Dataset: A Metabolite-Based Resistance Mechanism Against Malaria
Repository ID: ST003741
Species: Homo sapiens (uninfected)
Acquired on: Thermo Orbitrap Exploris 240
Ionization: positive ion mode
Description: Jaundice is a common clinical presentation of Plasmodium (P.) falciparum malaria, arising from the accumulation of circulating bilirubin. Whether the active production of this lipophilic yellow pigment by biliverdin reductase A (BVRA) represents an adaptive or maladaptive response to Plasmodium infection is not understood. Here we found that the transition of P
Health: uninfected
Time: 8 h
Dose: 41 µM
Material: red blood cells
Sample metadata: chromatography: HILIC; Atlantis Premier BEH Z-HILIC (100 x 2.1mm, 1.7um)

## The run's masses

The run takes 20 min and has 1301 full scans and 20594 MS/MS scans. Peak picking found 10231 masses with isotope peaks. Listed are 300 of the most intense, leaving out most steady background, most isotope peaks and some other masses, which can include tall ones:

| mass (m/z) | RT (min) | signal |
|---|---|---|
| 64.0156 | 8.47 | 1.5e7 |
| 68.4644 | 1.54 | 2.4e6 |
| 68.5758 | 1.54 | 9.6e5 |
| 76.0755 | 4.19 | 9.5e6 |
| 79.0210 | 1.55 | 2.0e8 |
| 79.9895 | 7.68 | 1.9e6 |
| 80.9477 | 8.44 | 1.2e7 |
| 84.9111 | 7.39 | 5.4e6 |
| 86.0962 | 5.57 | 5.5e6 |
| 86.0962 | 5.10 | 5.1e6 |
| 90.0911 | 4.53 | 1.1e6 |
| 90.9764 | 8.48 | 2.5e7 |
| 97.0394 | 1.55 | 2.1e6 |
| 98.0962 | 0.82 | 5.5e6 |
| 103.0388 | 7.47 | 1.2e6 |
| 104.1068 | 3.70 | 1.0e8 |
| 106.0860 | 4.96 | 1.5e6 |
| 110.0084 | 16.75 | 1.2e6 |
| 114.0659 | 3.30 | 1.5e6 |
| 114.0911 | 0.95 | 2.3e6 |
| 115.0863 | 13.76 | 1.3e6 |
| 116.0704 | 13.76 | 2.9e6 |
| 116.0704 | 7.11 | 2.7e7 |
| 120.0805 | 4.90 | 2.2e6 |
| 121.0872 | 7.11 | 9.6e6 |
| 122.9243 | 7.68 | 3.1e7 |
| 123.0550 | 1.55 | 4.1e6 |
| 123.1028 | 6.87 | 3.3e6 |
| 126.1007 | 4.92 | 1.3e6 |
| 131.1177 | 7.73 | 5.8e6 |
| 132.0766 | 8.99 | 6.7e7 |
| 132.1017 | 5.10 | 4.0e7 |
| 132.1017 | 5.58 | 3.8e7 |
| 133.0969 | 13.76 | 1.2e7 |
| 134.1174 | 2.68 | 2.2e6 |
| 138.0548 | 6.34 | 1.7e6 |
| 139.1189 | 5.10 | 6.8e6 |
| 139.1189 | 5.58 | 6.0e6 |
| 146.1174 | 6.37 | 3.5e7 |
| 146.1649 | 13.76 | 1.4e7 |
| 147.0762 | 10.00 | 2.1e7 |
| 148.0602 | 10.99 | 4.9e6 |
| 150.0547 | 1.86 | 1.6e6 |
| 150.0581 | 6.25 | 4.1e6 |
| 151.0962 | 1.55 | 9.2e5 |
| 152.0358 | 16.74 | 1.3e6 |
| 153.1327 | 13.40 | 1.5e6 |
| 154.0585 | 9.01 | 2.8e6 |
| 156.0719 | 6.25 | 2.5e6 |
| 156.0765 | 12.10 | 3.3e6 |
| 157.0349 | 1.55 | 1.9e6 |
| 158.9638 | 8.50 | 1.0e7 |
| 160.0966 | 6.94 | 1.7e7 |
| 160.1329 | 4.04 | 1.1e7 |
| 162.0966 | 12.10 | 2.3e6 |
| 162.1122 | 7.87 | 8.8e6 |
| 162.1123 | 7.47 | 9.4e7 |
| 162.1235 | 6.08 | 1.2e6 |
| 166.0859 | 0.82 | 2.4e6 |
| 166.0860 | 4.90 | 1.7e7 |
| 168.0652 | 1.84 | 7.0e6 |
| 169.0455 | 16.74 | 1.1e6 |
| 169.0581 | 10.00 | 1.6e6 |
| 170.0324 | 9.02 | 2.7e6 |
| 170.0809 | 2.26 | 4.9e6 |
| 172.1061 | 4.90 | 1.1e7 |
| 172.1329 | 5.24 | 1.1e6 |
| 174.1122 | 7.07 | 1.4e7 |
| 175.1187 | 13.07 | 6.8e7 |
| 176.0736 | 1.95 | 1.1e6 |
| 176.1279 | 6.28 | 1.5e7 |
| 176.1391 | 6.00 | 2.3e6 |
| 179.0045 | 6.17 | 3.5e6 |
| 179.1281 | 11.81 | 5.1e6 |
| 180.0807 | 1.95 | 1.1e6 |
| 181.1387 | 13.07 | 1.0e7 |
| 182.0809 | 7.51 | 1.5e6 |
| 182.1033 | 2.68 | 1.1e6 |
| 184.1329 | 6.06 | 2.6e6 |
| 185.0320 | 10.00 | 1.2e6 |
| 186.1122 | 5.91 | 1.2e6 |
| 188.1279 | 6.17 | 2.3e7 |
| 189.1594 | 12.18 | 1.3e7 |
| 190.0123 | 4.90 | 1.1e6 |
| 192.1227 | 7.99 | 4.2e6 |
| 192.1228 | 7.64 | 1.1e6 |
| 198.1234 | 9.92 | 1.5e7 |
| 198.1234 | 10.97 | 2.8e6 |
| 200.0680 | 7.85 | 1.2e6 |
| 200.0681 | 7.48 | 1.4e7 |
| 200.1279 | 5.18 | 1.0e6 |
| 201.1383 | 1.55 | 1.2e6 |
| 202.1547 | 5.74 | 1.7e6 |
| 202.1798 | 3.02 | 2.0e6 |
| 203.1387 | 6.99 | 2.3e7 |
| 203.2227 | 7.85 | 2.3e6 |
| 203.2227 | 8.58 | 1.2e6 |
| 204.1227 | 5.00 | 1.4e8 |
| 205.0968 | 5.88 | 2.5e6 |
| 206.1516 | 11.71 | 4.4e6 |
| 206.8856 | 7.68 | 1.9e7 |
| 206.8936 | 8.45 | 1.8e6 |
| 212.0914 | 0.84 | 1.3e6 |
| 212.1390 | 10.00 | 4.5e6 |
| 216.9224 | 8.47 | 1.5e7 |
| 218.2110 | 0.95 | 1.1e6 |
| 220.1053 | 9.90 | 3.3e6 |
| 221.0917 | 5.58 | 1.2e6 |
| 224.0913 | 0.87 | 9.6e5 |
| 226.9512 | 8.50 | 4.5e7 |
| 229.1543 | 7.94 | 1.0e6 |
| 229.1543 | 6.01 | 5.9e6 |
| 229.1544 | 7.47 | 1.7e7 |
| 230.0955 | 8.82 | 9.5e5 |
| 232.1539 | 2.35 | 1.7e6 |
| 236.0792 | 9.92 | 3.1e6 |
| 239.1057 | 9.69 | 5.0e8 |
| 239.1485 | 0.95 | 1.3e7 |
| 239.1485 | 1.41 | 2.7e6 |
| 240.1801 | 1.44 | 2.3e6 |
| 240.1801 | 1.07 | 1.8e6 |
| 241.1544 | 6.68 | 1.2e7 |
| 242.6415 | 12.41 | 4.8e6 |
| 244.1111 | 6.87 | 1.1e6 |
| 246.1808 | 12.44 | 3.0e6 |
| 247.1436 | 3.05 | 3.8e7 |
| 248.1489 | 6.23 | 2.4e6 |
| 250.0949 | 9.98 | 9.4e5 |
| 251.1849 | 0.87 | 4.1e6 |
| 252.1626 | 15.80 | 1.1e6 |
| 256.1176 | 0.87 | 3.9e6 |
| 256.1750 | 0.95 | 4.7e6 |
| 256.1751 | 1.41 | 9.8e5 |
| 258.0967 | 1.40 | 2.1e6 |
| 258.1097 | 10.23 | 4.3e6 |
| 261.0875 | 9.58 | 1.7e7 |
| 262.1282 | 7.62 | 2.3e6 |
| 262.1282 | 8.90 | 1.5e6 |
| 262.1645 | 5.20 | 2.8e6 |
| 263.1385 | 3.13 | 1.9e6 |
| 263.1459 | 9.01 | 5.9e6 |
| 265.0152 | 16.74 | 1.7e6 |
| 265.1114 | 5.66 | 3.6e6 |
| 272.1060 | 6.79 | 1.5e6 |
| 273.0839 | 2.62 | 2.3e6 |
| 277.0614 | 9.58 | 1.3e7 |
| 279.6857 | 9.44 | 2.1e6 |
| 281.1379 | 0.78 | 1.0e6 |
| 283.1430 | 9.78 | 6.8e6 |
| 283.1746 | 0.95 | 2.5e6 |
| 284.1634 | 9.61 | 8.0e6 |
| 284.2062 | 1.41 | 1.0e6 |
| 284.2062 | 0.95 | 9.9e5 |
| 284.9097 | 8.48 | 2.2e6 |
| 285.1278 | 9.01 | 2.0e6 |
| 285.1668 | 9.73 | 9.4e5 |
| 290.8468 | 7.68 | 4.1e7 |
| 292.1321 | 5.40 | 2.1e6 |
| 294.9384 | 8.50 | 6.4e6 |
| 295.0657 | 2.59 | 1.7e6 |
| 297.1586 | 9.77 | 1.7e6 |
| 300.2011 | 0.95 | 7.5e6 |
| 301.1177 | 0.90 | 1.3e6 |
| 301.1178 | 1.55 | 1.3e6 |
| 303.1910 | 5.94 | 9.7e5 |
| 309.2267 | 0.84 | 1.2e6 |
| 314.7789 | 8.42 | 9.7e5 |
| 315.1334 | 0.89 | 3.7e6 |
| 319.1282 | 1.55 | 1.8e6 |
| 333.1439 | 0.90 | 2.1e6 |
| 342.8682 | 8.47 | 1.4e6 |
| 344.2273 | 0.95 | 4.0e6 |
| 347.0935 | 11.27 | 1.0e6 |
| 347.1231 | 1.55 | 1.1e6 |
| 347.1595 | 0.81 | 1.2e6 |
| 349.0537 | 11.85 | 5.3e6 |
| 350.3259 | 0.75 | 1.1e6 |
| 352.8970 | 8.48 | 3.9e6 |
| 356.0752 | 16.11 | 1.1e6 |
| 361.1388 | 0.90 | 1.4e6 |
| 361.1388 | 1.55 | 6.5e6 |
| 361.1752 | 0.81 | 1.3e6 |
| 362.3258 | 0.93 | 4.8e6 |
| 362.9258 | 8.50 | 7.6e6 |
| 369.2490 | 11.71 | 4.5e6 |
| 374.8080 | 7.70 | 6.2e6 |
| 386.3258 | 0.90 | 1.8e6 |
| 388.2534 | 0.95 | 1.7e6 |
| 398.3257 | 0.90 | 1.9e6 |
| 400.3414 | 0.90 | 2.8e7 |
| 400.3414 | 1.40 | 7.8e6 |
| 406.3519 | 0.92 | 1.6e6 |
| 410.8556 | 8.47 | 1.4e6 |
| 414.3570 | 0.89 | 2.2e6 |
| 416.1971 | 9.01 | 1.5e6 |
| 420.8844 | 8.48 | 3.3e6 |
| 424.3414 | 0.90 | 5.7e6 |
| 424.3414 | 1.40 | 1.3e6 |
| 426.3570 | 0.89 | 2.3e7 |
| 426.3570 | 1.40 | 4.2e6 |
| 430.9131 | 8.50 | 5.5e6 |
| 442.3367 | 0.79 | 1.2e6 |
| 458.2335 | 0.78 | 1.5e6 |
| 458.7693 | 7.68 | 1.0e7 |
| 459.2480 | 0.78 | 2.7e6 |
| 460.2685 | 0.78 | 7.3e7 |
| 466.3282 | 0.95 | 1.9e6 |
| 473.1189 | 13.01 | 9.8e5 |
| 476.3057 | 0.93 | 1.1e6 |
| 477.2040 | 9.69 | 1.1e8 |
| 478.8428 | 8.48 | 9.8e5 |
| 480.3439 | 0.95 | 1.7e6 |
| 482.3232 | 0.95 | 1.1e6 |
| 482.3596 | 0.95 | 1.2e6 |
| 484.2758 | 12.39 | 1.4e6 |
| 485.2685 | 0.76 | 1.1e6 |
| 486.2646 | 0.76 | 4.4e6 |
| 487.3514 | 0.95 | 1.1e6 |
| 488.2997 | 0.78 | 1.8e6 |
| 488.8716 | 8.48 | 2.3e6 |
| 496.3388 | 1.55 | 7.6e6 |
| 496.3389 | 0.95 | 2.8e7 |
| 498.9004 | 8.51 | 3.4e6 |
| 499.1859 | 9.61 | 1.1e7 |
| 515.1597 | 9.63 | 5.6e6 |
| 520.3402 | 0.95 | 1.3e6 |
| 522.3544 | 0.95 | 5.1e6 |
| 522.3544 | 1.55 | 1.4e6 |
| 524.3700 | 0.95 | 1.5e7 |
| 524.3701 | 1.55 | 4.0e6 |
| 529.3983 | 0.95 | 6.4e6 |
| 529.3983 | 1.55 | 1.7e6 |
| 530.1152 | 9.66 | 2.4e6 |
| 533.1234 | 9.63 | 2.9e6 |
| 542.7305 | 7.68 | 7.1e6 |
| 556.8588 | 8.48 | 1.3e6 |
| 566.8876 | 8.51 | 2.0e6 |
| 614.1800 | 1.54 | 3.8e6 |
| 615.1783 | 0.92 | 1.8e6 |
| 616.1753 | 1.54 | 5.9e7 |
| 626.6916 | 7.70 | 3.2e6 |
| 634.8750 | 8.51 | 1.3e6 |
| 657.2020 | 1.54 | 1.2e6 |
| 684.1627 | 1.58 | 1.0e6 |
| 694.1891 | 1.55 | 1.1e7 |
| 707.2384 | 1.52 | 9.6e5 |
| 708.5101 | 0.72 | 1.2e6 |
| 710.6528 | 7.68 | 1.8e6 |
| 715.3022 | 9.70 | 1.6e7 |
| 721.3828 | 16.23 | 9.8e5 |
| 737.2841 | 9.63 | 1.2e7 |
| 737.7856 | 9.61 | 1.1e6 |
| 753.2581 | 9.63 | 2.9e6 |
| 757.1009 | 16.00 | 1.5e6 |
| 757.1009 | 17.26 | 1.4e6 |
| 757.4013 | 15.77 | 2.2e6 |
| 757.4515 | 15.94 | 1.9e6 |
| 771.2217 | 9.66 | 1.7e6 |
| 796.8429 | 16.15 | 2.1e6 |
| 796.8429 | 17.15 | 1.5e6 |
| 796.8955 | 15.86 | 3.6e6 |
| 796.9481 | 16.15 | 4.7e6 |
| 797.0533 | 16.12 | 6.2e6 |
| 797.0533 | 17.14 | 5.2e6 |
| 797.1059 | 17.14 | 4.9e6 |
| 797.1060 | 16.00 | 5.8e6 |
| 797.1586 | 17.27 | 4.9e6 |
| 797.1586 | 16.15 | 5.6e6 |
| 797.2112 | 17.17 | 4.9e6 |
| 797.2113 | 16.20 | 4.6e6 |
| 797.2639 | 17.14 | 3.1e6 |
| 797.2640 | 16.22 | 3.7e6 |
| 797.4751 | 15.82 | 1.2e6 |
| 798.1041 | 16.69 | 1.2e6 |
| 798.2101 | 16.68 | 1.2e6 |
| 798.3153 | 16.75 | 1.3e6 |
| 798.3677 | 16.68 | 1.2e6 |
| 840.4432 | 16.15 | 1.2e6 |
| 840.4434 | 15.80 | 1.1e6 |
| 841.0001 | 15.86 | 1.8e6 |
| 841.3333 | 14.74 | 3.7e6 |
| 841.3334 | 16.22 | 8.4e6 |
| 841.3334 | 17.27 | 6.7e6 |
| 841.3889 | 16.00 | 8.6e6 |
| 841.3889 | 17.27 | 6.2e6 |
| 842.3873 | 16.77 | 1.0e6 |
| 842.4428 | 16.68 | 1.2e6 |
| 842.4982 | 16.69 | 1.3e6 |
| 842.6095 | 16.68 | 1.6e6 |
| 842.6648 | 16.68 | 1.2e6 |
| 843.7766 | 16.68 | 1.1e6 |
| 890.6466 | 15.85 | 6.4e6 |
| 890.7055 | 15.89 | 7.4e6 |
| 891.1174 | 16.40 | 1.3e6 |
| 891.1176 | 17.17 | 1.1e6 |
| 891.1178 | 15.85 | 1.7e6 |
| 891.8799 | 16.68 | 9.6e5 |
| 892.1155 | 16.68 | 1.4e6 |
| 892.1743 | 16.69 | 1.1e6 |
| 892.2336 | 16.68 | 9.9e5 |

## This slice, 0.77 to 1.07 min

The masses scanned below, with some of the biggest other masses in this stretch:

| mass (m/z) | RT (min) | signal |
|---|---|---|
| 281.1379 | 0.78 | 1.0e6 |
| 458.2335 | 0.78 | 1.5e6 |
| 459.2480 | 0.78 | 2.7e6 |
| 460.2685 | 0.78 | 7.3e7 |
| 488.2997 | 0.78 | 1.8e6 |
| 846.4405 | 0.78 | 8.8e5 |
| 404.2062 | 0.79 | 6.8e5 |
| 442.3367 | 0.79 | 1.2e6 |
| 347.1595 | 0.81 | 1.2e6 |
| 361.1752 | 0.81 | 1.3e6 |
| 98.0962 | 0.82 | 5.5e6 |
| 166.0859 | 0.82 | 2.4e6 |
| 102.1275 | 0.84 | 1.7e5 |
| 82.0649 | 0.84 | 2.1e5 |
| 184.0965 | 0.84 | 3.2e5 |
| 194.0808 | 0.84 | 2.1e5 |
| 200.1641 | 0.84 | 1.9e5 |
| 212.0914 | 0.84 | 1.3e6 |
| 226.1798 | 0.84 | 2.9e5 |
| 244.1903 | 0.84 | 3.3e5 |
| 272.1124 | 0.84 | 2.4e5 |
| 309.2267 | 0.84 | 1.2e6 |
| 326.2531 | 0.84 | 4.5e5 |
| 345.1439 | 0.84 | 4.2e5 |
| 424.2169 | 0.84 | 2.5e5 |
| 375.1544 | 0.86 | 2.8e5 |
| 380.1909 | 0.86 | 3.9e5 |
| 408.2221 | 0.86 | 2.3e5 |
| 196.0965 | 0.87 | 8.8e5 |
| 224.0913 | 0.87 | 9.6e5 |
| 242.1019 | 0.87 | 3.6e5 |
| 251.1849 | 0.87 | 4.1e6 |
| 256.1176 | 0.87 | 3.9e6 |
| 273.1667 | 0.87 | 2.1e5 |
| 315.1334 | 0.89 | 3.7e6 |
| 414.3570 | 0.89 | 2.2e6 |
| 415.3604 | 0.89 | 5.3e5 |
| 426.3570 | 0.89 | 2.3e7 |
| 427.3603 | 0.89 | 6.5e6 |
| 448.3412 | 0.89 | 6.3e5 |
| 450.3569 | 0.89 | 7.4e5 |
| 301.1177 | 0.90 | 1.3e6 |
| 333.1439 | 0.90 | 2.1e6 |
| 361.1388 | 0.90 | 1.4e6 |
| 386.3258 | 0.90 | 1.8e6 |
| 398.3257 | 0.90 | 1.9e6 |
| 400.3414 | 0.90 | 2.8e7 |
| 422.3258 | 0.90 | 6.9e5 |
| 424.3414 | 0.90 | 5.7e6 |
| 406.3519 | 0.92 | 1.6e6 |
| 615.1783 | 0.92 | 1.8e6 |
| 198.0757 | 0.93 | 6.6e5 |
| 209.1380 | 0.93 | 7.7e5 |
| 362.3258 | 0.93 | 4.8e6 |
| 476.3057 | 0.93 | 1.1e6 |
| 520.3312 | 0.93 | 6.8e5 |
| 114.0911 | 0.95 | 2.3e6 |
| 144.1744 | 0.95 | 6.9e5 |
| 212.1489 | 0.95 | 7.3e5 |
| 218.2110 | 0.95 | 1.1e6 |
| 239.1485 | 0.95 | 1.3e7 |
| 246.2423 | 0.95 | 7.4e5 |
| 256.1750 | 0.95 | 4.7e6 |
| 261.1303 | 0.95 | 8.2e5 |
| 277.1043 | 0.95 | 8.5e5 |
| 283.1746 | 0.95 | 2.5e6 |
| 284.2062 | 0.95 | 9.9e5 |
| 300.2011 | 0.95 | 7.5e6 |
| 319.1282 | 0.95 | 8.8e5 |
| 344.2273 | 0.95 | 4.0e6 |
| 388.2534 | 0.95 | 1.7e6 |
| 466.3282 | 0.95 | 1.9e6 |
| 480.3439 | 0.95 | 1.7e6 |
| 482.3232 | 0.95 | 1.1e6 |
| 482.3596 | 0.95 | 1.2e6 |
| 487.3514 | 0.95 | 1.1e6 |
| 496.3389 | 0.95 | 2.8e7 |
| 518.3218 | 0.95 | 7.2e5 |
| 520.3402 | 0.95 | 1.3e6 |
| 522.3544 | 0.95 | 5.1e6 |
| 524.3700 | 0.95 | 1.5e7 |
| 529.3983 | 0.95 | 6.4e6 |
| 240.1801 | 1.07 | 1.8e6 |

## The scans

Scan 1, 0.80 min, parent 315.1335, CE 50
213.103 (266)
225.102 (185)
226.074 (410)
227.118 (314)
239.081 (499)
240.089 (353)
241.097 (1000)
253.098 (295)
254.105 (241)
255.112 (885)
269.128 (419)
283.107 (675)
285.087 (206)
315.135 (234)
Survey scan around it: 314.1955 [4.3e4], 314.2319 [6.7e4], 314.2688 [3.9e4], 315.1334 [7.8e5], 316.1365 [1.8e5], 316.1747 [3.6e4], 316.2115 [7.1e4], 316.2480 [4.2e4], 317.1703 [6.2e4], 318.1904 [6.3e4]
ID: Composition C17H19N2O4+; not identified further. (p = 1.00).
Annotated peaks: 213.103: C13H13N2O+ | 225.102: C14H13N2O+ (loss of C3H6O3) | 226.074: C13H10N2O2+• | 227.118: C14H15N2O+ (loss of C3H4O3) | 239.081: C14H11N2O2+ (loss of C3H8O2) | 240.089: C14H12N2O2+• | 241.097: C14H13N2O2+ (loss of C3H6O2) | 253.098: C15H13N2O2+ (loss of C2H6O2) | 254.105: C15H14N2O2+• | 255.112: C15H15N2O2+ (loss of C2H4O2) | 269.128: C16H17N2O2+ (loss of CH2O2) | 283.107: C16H15N2O3+ (loss of CH4O) | 285.087: C15H13N2O4+ (loss of C2H6) | 315.135: C17H19N2O4+ precursor

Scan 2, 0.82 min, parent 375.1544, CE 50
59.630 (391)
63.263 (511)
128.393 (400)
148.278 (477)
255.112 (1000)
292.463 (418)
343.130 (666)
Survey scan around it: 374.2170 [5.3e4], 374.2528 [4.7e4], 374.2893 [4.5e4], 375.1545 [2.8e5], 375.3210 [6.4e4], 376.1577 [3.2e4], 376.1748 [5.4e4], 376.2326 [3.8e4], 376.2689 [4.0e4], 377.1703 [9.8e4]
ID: Composition C19H23N2O6+; not identified further. This scan alone may not settle the call. Some main peaks are unassigned, so the spectrum may be mixed.

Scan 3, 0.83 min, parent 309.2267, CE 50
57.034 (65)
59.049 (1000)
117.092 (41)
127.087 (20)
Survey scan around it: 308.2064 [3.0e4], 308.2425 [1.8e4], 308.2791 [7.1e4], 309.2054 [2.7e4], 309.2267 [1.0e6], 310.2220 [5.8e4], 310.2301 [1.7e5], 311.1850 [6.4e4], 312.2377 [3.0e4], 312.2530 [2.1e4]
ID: Likely formula C15H32O6 ([M+H]+, ion C15H33O6+). (p = 1.00). Class: Organooxygen compounds.
Chance of each structure for C15H32O6 [M+H]+: PPG (5), CC(O)COC(C)COC(C)COC(C)COC(C)CO 0.28 | CC(O)COCC(C)OC(C)COCC(C)OC(C)CO 0.08 | CC(O)COC(C)COCC(C)OCC(C)OCC(C)O 0.04 | OCCCOCCCOCCCOCCCOCCCO 0.03 | not listed 0.57
Annotated peaks: 57.034: C3H5O+ | 59.049: C3H7O+ | 117.092: C6H13O2+

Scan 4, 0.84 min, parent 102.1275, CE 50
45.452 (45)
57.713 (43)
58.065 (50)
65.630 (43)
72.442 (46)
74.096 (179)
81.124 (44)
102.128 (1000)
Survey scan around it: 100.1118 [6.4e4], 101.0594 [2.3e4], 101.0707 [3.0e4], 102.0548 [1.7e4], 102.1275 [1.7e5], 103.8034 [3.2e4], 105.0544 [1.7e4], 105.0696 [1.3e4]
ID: Likely formula C6H15N ([M+H]+, ion C6H16N+). (p = 0.91). Class: Organonitrogen compounds.
Chance of each structure for C6H15N [M+H]+: Triethylamine, CCN(CC)CC 0.45 | not listed 0.55
Annotated peaks: 58.065: C3H8N+ (loss of C3H8) | 74.096: C4H12N+ (loss of C2H4) | 102.128: C6H16N+ precursor

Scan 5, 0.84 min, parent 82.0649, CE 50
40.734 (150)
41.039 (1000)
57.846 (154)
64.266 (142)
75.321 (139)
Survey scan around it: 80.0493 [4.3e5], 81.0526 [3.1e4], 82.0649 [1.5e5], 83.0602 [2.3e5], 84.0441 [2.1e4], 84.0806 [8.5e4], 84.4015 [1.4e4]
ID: Composition C5H8N+; not identified further. This scan alone may not settle the call. (p = 0.96).
Annotated peaks: 41.039: C3H5+ (loss of C2H3N)

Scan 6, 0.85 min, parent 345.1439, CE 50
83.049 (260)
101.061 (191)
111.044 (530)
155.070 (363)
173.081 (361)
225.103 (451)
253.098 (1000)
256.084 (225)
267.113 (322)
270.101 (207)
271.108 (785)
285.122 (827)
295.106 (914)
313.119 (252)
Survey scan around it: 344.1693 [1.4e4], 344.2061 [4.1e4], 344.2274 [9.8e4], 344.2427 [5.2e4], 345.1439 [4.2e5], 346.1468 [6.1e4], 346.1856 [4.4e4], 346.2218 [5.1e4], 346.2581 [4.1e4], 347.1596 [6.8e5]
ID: Likely formula C18H20N2O5 ([M+H]+, ion C18H21N2O5+). (p = 0.93).
Annotated peaks: 83.049: C5H7O+ | 111.044: C6H7O2+ | 155.070: C8H11O3+ | 173.081: C8H13O4+ | 225.103: C14H13N2O+ | 253.098: C15H13N2O2+ (loss of C3H8O3) | 256.084: C14H12N2O3+• | 267.113: C16H15N2O2+ (loss of C2H6O3) | 270.101: C15H14N2O3+• | 271.108: C15H15N2O3+ (loss of C3H6O2)

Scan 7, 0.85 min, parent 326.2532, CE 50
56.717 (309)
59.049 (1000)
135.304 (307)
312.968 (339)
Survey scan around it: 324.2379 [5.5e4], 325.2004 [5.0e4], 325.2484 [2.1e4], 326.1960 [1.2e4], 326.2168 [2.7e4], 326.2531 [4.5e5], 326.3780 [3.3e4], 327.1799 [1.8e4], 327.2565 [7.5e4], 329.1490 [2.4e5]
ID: Appears at about the same time as scan 3, and together they fit one molecule, C15H32O6, as [M+H]+ there and [M+NH4]+ here. The ion is then C15H36NO6+.
Annotated peaks: 59.049: C3H7O+

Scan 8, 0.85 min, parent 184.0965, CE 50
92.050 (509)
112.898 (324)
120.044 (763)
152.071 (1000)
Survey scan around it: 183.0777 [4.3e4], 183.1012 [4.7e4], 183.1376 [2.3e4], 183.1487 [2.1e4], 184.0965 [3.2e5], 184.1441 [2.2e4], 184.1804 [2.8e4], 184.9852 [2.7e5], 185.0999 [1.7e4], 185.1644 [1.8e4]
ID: Composition C9H14NO3+; not identified further. May be an in-source fragment. (p = 1.00).
Annotated peaks: 92.050: C6H6N+ (loss of C3H8O3) | 120.044: C7H6NO+ | 152.071: C8H10NO2+ (loss of CH4O)

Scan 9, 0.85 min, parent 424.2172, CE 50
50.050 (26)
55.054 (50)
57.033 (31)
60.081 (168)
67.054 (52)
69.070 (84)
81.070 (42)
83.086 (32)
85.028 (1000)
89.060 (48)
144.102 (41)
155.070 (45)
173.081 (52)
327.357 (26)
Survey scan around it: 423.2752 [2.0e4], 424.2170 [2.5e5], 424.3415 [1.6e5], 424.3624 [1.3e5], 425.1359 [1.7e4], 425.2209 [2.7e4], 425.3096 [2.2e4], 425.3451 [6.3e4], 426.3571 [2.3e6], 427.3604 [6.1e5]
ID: Likely formula C18H30O10 ([M+NH4]+, ion C18H34NO10+). (p = 0.93) Class: Carboxylic acids and derivatives. This scan alone may not settle the call. The spectrum may be mixed.
Chance of each structure for C18H30O10 [M+NH4]+: O=C(O)CCCCC(=O)OCCOCCOCCOC(=O)CCCCC(=O)O 0.27 | O=C(CCCCC(=O)OCCOC(=O)CCCCC(=O)OCCO)OCCO 0.05 | O=C(O)CCCCC(=O)OCCOCCOC(=O)CCCCC(=O)OCCO (in silico) 0.03 | not listed 0.65
Annotated peaks: 55.054: C4H7+ | 67.054: C5H7+ | 69.070: C5H9+ | 81.070: C6H9+ | 85.028: C4H5O2+ | 89.060: C4H9O2+ | 155.070: C8H11O3+ | 173.081: C8H13O4+

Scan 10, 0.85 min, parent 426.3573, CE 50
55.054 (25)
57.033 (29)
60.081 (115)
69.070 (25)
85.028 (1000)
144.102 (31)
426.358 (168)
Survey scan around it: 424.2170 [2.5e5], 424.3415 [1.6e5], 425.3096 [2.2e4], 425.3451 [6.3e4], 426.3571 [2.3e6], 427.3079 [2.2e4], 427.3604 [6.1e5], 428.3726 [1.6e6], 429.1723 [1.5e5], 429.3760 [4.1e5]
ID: Composition C25H48NO4+; not identified further. (p = 1.00). Class: Fatty Acyls.
Annotated peaks: 60.081: C3H10N+ | 85.028: C4H5O2+ | 426.358: C25H48NO4+ precursor

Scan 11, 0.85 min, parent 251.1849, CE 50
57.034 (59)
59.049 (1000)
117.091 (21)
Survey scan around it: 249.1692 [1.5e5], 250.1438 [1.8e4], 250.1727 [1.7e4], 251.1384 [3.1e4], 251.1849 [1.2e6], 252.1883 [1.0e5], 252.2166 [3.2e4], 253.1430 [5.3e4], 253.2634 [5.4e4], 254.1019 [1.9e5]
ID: [M+H]+ of C12H26O5; best candidate, uncertain: Tetrapropylene glycol, CC(O)COC(C)COC(C)COC(C)CO. (p = 0.53). Class: Organooxygen compounds.
Chance of each structure for C12H26O5 [M+H]+: Tetrapropylene glycol, CC(O)COC(C)COC(C)COC(C)CO 0.53 | CC(O)COCC(C)OC(C)COCC(C)O 0.07 | 1-[2-[2-(2-hydroxypropoxy)propoxy]propoxy]propan-2-ol, CC(O)COCC(C)OCC(C)OCC(C)O 0.06 | 3-[3-[3-(3-hydroxypropoxy)propoxy]propoxy]propan-1-ol, OCCCOCCCOCCCOCCCO 0.04 | not listed 0.30
Annotated peaks: 57.034: C3H5O+ | 59.049: C3H7O+

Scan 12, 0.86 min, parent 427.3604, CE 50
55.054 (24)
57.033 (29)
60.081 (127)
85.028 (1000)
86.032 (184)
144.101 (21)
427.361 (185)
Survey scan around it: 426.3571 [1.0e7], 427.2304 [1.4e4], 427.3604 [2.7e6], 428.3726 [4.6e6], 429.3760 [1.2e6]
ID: Composition C25H48NO4+; not identified further. (p = 0.97) Class: Fatty Acyls. The selected precursor is its M+1 isotope peak.

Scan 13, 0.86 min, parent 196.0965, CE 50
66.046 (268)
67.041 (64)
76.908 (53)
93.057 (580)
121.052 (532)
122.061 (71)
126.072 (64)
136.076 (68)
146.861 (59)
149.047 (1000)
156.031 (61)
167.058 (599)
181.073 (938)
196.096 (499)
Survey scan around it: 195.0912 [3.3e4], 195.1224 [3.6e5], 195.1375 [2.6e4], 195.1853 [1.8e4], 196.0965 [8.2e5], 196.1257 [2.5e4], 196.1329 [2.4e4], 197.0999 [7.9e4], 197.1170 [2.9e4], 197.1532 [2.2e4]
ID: Likely formula C10H13NO3 ([M+H]+, ion C10H14NO3+). (p = 0.78). Class: Benzene and substituted derivatives.
Chance of each structure for C10H13NO3 [M+H]+: Damascenine, CNc1c(OC)cccc1C(=O)OC 0.22 | not listed 0.78
Annotated peaks: 93.057: C6H7N+• | 121.052: C7H7NO+• | 122.061: C7H8NO+ (loss of C3H6O2) | 136.076: C8H10NO+ (loss of C2H4O2) | 149.047: C8H7NO2+• | 167.058: C8H9NO3+• | 181.073: C9H11NO3+• | 196.096: C10H14NO3+ precursor

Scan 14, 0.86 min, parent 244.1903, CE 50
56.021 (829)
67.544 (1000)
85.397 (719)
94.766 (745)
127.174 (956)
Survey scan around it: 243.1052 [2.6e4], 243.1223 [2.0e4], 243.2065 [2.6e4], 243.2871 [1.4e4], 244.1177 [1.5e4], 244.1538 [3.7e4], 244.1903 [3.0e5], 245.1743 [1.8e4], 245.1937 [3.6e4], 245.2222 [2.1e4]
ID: Composition C13H26NO3+; not identified further. This scan alone may not settle the call. Some main peaks are unassigned, so the spectrum may be mixed.

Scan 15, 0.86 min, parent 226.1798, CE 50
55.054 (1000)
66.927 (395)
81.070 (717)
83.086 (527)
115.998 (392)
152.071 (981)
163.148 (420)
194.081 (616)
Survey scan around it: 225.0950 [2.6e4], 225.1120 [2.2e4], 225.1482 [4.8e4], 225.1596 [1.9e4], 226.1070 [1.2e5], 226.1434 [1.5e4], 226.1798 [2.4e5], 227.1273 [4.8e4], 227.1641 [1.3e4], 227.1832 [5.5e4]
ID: Tentative composition C13H24NO2+. (p = 0.75).
Annotated peaks: 55.054: C4H7+ | 81.070: C6H9+ | 83.086: C6H11+ | 163.148: C12H19+ (loss of CH5NO2)

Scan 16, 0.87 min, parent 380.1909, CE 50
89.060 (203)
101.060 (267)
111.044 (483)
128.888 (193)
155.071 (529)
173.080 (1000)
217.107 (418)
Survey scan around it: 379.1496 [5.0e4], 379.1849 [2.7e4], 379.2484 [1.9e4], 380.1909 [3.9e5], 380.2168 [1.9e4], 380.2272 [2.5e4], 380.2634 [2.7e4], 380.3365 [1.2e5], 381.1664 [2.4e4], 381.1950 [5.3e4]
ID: Likely O=C(O)CCCCC(=O)OCCOCCOC(=O)CCCCC(=O)O (C16H26O9, [M+NH4]+). (p = 0.76). Class: Carboxylic acids and derivatives.
Chance of each structure for C16H26O9 [M+NH4]+: O=C(O)CCCCC(=O)OCCOCCOC(=O)CCCCC(=O)O 0.76 | not listed 0.24
Annotated peaks: 89.060: C4H9O2+ | 101.060: C5H9O2+ | 111.044: C6H7O2+ | 155.071: C8H11O3+ | 173.080: C8H13O4+ | 217.107: C10H17O5+

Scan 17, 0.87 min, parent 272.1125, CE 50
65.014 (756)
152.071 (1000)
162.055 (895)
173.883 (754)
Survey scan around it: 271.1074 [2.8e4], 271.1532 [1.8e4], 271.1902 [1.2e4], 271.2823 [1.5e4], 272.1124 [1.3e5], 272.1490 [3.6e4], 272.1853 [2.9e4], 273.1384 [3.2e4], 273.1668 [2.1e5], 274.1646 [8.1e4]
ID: Likely formula C12H17NO6 ([M+H]+, ion C12H18NO6+). This scan alone may not settle the call. (p = 0.83).
Annotated peaks: 152.071: C8H10NO2+ | 162.055: C9H8NO2+

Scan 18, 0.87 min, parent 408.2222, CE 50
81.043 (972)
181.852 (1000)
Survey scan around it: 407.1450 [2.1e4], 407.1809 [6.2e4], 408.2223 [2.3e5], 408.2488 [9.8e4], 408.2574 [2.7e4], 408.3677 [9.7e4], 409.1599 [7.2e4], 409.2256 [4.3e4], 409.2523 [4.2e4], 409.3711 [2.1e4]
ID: Composition C18H34NO9+; not identified further. This scan alone may not settle the call. Some main peaks are unassigned, so the spectrum may be mixed.

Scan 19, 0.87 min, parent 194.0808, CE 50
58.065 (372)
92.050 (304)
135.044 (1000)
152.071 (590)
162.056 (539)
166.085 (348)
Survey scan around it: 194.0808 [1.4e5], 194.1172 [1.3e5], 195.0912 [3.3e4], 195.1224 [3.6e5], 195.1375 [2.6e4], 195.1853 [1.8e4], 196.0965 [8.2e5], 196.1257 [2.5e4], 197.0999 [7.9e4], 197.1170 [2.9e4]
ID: Likely formula C10H11NO3 ([M+H]+, ion C10H12NO3+). (p = 0.96).
Chance of each structure for C10H11NO3 [M+H]+: Methyl 2-Acetamidobenzoate, COC(=O)c1ccccc1NC(C)=O 0.40 | not listed 0.60
Annotated peaks: 58.065: C3H8N+ | 92.050: C6H6N+ | 135.044: C8H7O2+ (loss of C2H5NO) | 152.071: C8H10NO2+ (loss of C2H2O) | 166.085: C9H12NO2+ (loss of CO)

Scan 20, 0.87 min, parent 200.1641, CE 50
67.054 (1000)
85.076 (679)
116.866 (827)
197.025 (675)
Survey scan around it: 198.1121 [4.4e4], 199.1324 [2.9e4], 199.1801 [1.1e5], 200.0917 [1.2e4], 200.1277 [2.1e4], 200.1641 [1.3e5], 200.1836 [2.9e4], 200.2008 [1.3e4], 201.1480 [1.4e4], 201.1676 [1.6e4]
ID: Composition C11H22NO2+; not identified further. Some main peaks are unassigned, so the spectrum may be mixed.

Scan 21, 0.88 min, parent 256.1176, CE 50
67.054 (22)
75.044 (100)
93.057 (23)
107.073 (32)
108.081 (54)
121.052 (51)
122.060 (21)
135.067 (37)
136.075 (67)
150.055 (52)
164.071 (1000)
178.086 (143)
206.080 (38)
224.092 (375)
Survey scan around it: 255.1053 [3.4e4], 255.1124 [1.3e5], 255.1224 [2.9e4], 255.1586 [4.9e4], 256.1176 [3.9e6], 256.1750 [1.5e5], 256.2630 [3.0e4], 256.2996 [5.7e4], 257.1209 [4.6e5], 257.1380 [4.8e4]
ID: Composition C12H18NO5+; not identified further. (p = 1.00).
Annotated peaks: 75.044: C3H7O2+ | 108.081: C7H10N+ | 136.075: C8H10NO+ | 150.055: C8H8NO2+ | 164.071: C9H10NO2+ (loss of C3H8O3) | 178.086: C10H12NO2+ (loss of C2H6O3) | 224.092: C11H14NO4+ (loss of CH4O)

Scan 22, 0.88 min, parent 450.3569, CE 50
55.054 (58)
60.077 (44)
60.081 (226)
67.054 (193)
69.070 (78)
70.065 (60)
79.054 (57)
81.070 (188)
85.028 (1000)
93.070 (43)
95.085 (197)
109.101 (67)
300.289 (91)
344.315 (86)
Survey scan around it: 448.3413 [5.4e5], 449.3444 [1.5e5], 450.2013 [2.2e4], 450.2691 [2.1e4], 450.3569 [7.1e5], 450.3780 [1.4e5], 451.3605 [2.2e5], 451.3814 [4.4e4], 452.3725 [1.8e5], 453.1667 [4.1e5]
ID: Composition C27H48NO4+; not identified further. (p = 1.00). Class: Fatty Acyls.
Annotated peaks: 55.054: C4H7+ | 60.081: C3H10N+ | 67.054: C5H7+ | 69.070: C5H9+ | 70.065: C4H8N+ | 79.054: C6H7+ | 81.070: C6H9+ | 85.028: C4H5O2+ | 93.070: C7H9+ | 95.085: C7H11+ | 109.101: C8H13+ | 300.289: C18H38NO2+ | 344.315: C20H42NO3+

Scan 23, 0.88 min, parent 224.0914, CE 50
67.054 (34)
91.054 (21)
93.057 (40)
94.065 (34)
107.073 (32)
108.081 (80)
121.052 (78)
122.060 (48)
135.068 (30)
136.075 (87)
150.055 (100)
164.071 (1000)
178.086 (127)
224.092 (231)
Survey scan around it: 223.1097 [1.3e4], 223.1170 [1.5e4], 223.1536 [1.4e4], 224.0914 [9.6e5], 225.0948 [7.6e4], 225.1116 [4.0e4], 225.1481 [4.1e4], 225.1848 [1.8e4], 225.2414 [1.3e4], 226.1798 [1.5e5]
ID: Appears at about the same time as scan 21, which has this ion among its fragments, so it may be a piece formed before the scan. Without that clue: Composition C11H14NO4+; not identified further. (p = 0.99).
Annotated peaks: 108.081: C7H10N+ | 122.060: C7H8NO+ | 136.075: C8H10NO+ (loss of C3H4O3) | 150.055: C8H8NO2+ (loss of C3H6O2) | 164.071: C9H10NO2+ (loss of C2H4O2) | 178.086: C10H12NO2+ (loss of CH2O2) | 224.092: C11H14NO4+ precursor

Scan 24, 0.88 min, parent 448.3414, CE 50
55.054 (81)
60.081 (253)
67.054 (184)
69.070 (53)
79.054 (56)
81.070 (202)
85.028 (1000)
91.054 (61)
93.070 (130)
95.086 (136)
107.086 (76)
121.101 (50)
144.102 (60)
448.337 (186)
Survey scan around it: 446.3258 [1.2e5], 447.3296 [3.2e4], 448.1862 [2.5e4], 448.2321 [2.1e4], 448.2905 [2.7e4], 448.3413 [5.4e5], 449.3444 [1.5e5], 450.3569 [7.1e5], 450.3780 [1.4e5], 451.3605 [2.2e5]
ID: Composition C27H46NO4+; not identified further. (p = 1.00). Class: Fatty Acyls.
Annotated peaks: 55.054: C4H7+ | 60.081: C3H10N+ | 67.054: C5H7+ | 69.070: C5H9+ | 79.054: C6H7+ | 81.070: C6H9+ | 85.028: C4H5O2+ | 91.054: C7H7+ | 93.070: C7H9+ | 95.086: C7H11+ | 107.086: C8H11+ | 121.101: C9H13+ | 144.102: C7H14NO2+ | 448.337: C27H46NO4+ precursor

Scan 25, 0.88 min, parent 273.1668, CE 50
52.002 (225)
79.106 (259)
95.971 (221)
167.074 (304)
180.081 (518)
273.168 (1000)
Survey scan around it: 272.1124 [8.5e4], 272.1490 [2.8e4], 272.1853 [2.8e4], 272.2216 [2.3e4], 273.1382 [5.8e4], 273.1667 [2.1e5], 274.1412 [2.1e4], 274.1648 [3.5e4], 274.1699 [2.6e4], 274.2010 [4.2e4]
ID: Elutes with scan 11, and together they fit one molecule, C12H26O5, as [M+H]+ there and [M+Na]+ here. So this ion is probably C12H26NaO5+.

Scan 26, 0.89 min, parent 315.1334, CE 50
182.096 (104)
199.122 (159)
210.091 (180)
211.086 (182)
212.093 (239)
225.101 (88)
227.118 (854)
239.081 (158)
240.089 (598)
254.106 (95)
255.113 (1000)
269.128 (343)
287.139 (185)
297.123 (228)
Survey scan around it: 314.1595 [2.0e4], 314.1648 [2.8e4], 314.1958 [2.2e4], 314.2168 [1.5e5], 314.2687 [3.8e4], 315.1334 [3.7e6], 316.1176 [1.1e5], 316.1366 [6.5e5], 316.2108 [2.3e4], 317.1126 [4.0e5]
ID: Composition C17H19N2O4+; not identified further. (p = 1.00). Class: Tetrapyrroles and derivatives.
Annotated peaks: 182.096: C13H12N+ | 199.122: C13H15N2+ | 210.091: C14H12NO+ | 211.086: C13H11N2O+ | 212.093: C13H12N2O+• | 225.101: C14H13N2O+ (loss of C3H6O3) | 227.118: C14H15N2O+ (loss of C3H4O3) | 239.081: C14H11N2O2+ (loss of C3H8O2) | 240.089: C14H12N2O2+• | 255.113: C15H15N2O2+ (loss of C2H4O2) | 269.128: C16H17N2O2+ (loss of CH2O2) | 287.139: C16H19N2O3+ (loss of CO) | 297.123: C17H17N2O3+ (loss of H2O)

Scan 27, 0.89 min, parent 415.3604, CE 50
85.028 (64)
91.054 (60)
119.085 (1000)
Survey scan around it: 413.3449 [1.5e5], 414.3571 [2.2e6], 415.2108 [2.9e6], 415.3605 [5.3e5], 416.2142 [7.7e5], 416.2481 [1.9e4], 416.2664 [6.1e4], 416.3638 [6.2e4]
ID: Composition C24H48NO4+; not identified further. (p = 0.98) Class: Fatty Acyls. The selected precursor is its M+1 isotope peak. The spectrum may be mixed.

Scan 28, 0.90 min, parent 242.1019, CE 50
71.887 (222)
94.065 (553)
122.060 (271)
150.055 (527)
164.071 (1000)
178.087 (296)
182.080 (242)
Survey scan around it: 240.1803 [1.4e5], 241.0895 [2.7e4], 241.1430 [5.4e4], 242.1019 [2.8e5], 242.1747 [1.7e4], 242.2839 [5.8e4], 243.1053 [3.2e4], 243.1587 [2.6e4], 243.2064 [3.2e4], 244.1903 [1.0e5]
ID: Likely formula C11H15NO5 ([M+H]+, ion C11H16NO5+). (p = 0.92).
Annotated peaks: 94.065: C6H8N+ | 122.060: C7H8NO+ | 150.055: C8H8NO2+ (loss of C3H8O3) | 164.071: C9H10NO2+ (loss of C2H6O3)

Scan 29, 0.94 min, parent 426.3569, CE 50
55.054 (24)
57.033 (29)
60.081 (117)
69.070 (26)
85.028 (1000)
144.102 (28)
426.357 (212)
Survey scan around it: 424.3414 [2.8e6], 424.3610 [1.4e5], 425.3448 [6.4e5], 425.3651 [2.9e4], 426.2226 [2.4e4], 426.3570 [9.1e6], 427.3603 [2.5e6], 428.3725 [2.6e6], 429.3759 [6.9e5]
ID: Composition C25H48NO4+; not identified further. (p = 1.00). Class: Fatty Acyls.
Annotated peaks: 60.081: C3H10N+ | 85.028: C4H5O2+ | 426.357: C25H48NO4+ precursor

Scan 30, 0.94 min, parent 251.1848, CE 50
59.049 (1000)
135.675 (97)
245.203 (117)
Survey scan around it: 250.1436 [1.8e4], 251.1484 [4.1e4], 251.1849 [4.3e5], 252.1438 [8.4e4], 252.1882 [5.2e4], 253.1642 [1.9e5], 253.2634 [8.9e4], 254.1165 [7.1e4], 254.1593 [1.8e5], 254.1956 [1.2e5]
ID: [M+H]+ of C12H26O5; best candidate, uncertain: Tetrapropylene glycol, CC(O)COC(C)COC(C)COC(C)CO. This scan alone may not settle the call. (p = 0.66).
Chance of each structure for C12H26O5 [M+H]+: Tetrapropylene glycol, CC(O)COC(C)COC(C)COC(C)CO 0.66 | CC(O)COC(C)COCC(C)OCC(C)O 0.06 | not listed 0.28
Annotated peaks: 59.049: C3H7O+

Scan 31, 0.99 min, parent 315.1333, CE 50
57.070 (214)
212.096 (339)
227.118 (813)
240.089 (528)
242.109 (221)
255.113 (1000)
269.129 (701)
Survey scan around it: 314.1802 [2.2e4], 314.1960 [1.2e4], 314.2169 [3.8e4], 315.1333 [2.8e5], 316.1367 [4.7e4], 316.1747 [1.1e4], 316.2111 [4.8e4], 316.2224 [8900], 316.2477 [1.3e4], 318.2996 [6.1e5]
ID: Likely DMCM, CCc1c(C(=O)OC)ncc2[nH]c3cc(OC)c(OC)cc3c12 (C17H18N2O4, [M+H]+). (p = 0.73).
Chance of each structure for C17H18N2O4 [M+H]+: DMCM, CCc1c(C(=O)OC)ncc2[nH]c3cc(OC)c(OC)cc3c12 0.73 | C=CC1=C(C)C(=Cc2[nH]c(C=O)c(CCC(=O)O)c2C)NC1=O 0.07 | C=CC1=C(C)C(=O)NC1=Cc1[nH]c(C=O)c(CCC(=O)O)c1C 0.04 | not listed 0.16
Annotated peaks: 57.070: C4H9+ | 227.118: C14H15N2O+ (loss of C3H4O3) | 240.089: C14H12N2O2+• | 255.113: C15H15N2O2+ (loss of C2H4O2) | 269.129: C16H17N2O2+ (loss of CH2O2)

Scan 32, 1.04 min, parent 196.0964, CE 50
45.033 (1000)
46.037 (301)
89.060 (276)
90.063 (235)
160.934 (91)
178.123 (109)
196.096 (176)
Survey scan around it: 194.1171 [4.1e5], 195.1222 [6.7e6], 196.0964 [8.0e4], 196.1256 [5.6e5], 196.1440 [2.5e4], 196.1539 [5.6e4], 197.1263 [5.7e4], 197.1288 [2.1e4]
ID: Tentative composition C10H14NO3+. (p = 0.57) The spectrum may be mixed.
Annotated peaks: 45.033: C2H5O+ | 89.060: C4H9O2+ | 196.096: C10H14NO3+ precursor

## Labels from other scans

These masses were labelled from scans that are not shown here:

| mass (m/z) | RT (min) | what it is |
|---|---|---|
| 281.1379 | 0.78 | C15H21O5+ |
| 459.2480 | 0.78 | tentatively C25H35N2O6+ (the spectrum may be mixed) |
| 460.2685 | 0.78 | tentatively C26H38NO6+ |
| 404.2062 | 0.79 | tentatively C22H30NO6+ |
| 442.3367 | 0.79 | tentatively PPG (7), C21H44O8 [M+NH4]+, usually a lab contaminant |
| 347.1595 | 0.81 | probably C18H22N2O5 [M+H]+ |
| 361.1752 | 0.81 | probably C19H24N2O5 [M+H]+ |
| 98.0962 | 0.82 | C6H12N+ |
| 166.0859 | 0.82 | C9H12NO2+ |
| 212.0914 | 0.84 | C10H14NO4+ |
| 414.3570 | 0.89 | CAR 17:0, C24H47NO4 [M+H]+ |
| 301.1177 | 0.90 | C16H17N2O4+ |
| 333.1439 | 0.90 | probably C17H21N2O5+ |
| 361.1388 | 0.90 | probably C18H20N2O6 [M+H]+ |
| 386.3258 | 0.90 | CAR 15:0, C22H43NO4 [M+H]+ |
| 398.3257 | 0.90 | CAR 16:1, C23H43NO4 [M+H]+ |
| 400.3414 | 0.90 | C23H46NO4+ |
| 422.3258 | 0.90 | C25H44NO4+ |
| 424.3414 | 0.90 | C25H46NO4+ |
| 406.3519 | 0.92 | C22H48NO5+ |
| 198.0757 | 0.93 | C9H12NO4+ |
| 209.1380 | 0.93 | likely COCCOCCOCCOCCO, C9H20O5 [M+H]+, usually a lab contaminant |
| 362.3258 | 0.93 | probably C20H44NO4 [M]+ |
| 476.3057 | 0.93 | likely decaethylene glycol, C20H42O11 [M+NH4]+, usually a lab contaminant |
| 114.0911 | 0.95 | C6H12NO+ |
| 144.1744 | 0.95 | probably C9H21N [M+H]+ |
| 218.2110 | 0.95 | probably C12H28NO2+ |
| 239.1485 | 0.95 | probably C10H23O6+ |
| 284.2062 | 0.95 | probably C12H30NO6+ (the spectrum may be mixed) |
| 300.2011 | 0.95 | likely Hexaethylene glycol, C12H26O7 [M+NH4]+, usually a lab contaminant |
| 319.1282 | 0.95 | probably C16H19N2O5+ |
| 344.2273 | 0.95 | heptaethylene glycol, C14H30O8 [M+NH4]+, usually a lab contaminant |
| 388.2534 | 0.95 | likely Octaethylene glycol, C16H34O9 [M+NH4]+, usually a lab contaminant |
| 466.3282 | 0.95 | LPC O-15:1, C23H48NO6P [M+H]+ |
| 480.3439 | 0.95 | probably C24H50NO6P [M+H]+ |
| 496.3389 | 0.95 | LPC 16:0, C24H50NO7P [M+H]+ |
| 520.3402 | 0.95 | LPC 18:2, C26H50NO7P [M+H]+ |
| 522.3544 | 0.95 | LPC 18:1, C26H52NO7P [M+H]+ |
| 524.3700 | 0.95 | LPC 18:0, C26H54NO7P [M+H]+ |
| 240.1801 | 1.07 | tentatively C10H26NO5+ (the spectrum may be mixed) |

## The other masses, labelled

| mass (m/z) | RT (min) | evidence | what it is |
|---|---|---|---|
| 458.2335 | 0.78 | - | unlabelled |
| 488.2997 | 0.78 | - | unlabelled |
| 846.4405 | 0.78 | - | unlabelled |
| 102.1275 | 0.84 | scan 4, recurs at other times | probably C6H15N [M+H]+ (perhaps background, or a peak's tail) |
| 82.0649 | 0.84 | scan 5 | probably C5H8N+ |
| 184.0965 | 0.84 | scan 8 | C9H14NO3+ |
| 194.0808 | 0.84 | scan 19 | probably C10H11NO3 [M+H]+ |
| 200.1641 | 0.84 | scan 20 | probably C11H22NO2+ (the spectrum may be mixed) |
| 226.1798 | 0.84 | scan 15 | tentatively C13H24NO2+ |
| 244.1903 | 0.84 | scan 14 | probably C13H26NO3+ (the spectrum may be mixed) |
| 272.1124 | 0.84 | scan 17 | probably C12H17NO6 [M+H]+ |
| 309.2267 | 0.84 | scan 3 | probably C15H32O6 [M+H]+ |
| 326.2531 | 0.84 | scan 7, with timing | probably [M+NH4]+ of the molecule that gives 309.2267 (C15H32O6) |
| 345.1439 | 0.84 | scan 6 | probably C18H20N2O5 [M+H]+ |
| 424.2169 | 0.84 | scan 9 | probably C18H30O10 [M+NH4]+ (the spectrum may be mixed) |
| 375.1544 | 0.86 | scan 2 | probably C19H23N2O6+ (the spectrum may be mixed) |
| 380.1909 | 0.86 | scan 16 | likely O=C(O)CCCCC(=O)OCCOCCOC(=O)CCCCC(=O)O, C16H26O9 [M+NH4]+, usually a lab contaminant |
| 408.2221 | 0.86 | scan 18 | probably C18H34NO9+ (the spectrum may be mixed) |
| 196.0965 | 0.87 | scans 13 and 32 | probably C10H13NO3 [M+H]+ |
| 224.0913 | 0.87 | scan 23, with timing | C11H14NO4+, probably an in-source fragment of the molecule that gives 256.1176 (C12H18NO5+) |
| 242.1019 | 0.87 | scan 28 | probably C11H15NO5 [M+H]+ |
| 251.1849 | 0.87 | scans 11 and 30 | tentatively Tetrapropylene glycol, C12H26O5 [M+H]+, usually a lab contaminant |
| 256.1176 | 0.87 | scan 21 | C12H18NO5+ |
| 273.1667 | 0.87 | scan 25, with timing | probably [M+Na]+ of the molecule that gives 251.1849 (tentatively Tetrapropylene glycol), usually a lab contaminant |
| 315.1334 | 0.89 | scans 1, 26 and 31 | likely DMCM, C17H18N2O4 [M+H]+ |
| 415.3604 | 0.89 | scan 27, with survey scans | probably an isotope peak of 414.3570 |
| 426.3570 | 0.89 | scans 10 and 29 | C25H48NO4+ |
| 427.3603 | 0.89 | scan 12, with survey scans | probably an isotope peak of 426.3570 |
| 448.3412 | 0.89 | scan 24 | C27H46NO4+ |
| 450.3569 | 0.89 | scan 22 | C27H48NO4+ |
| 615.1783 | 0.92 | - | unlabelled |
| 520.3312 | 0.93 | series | likely a PEG-type polymer or detergent, in a series with steps of C2H4O |
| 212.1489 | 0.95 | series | likely a PEG-type polymer or detergent, in a series with steps of C2H4O |
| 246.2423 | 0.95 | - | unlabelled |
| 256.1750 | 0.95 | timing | probably [M+NH4]+ of the molecule that gives 239.1485 (C10H22O6) |
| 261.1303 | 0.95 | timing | probably [M+Na]+ of the molecule that gives 239.1485 (C10H22O6) |
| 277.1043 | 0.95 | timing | probably [M+K]+ of the molecule that gives 239.1485 (C10H22O6) |
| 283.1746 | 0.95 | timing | probably [M+H]+ of the molecule that gives 300.2011 (likely Hexaethylene glycol), usually a lab contaminant |
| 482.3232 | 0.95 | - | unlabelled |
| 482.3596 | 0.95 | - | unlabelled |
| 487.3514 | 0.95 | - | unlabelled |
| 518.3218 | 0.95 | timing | probably [M+Na]+ of the molecule that gives 496.3389 (LPC 16:0) |
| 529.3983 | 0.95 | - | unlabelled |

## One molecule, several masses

- At 0.84 min, 2 masses probably come from one molecule, C15H32O6: 309.2267 [M+H]+ and 326.2531 [M+NH4]+.
- At 0.87 min, 2 masses probably come from one molecule, tentatively Tetrapropylene glycol (C12H26O5), usually a lab contaminant: 251.1849 [M+H]+ and 273.1667 [M+Na]+.
- At 0.95 min, 2 masses probably come from one molecule, LPC 16:0 (C24H50NO7P): 496.3389 [M+H]+ and 518.3218 [M+Na]+.
- At 0.95 min, 2 masses probably come from one molecule, likely Hexaethylene glycol (C12H26O7), usually a lab contaminant: 300.2011 [M+NH4]+ and 283.1746 [M+H]+.
- At 0.95 min, 4 masses probably come from one molecule, C10H22O6: 239.1485 [M+H]+, 261.1303 [M+Na]+, 256.1750 [M+NH4]+ and 277.1043 [M+K]+.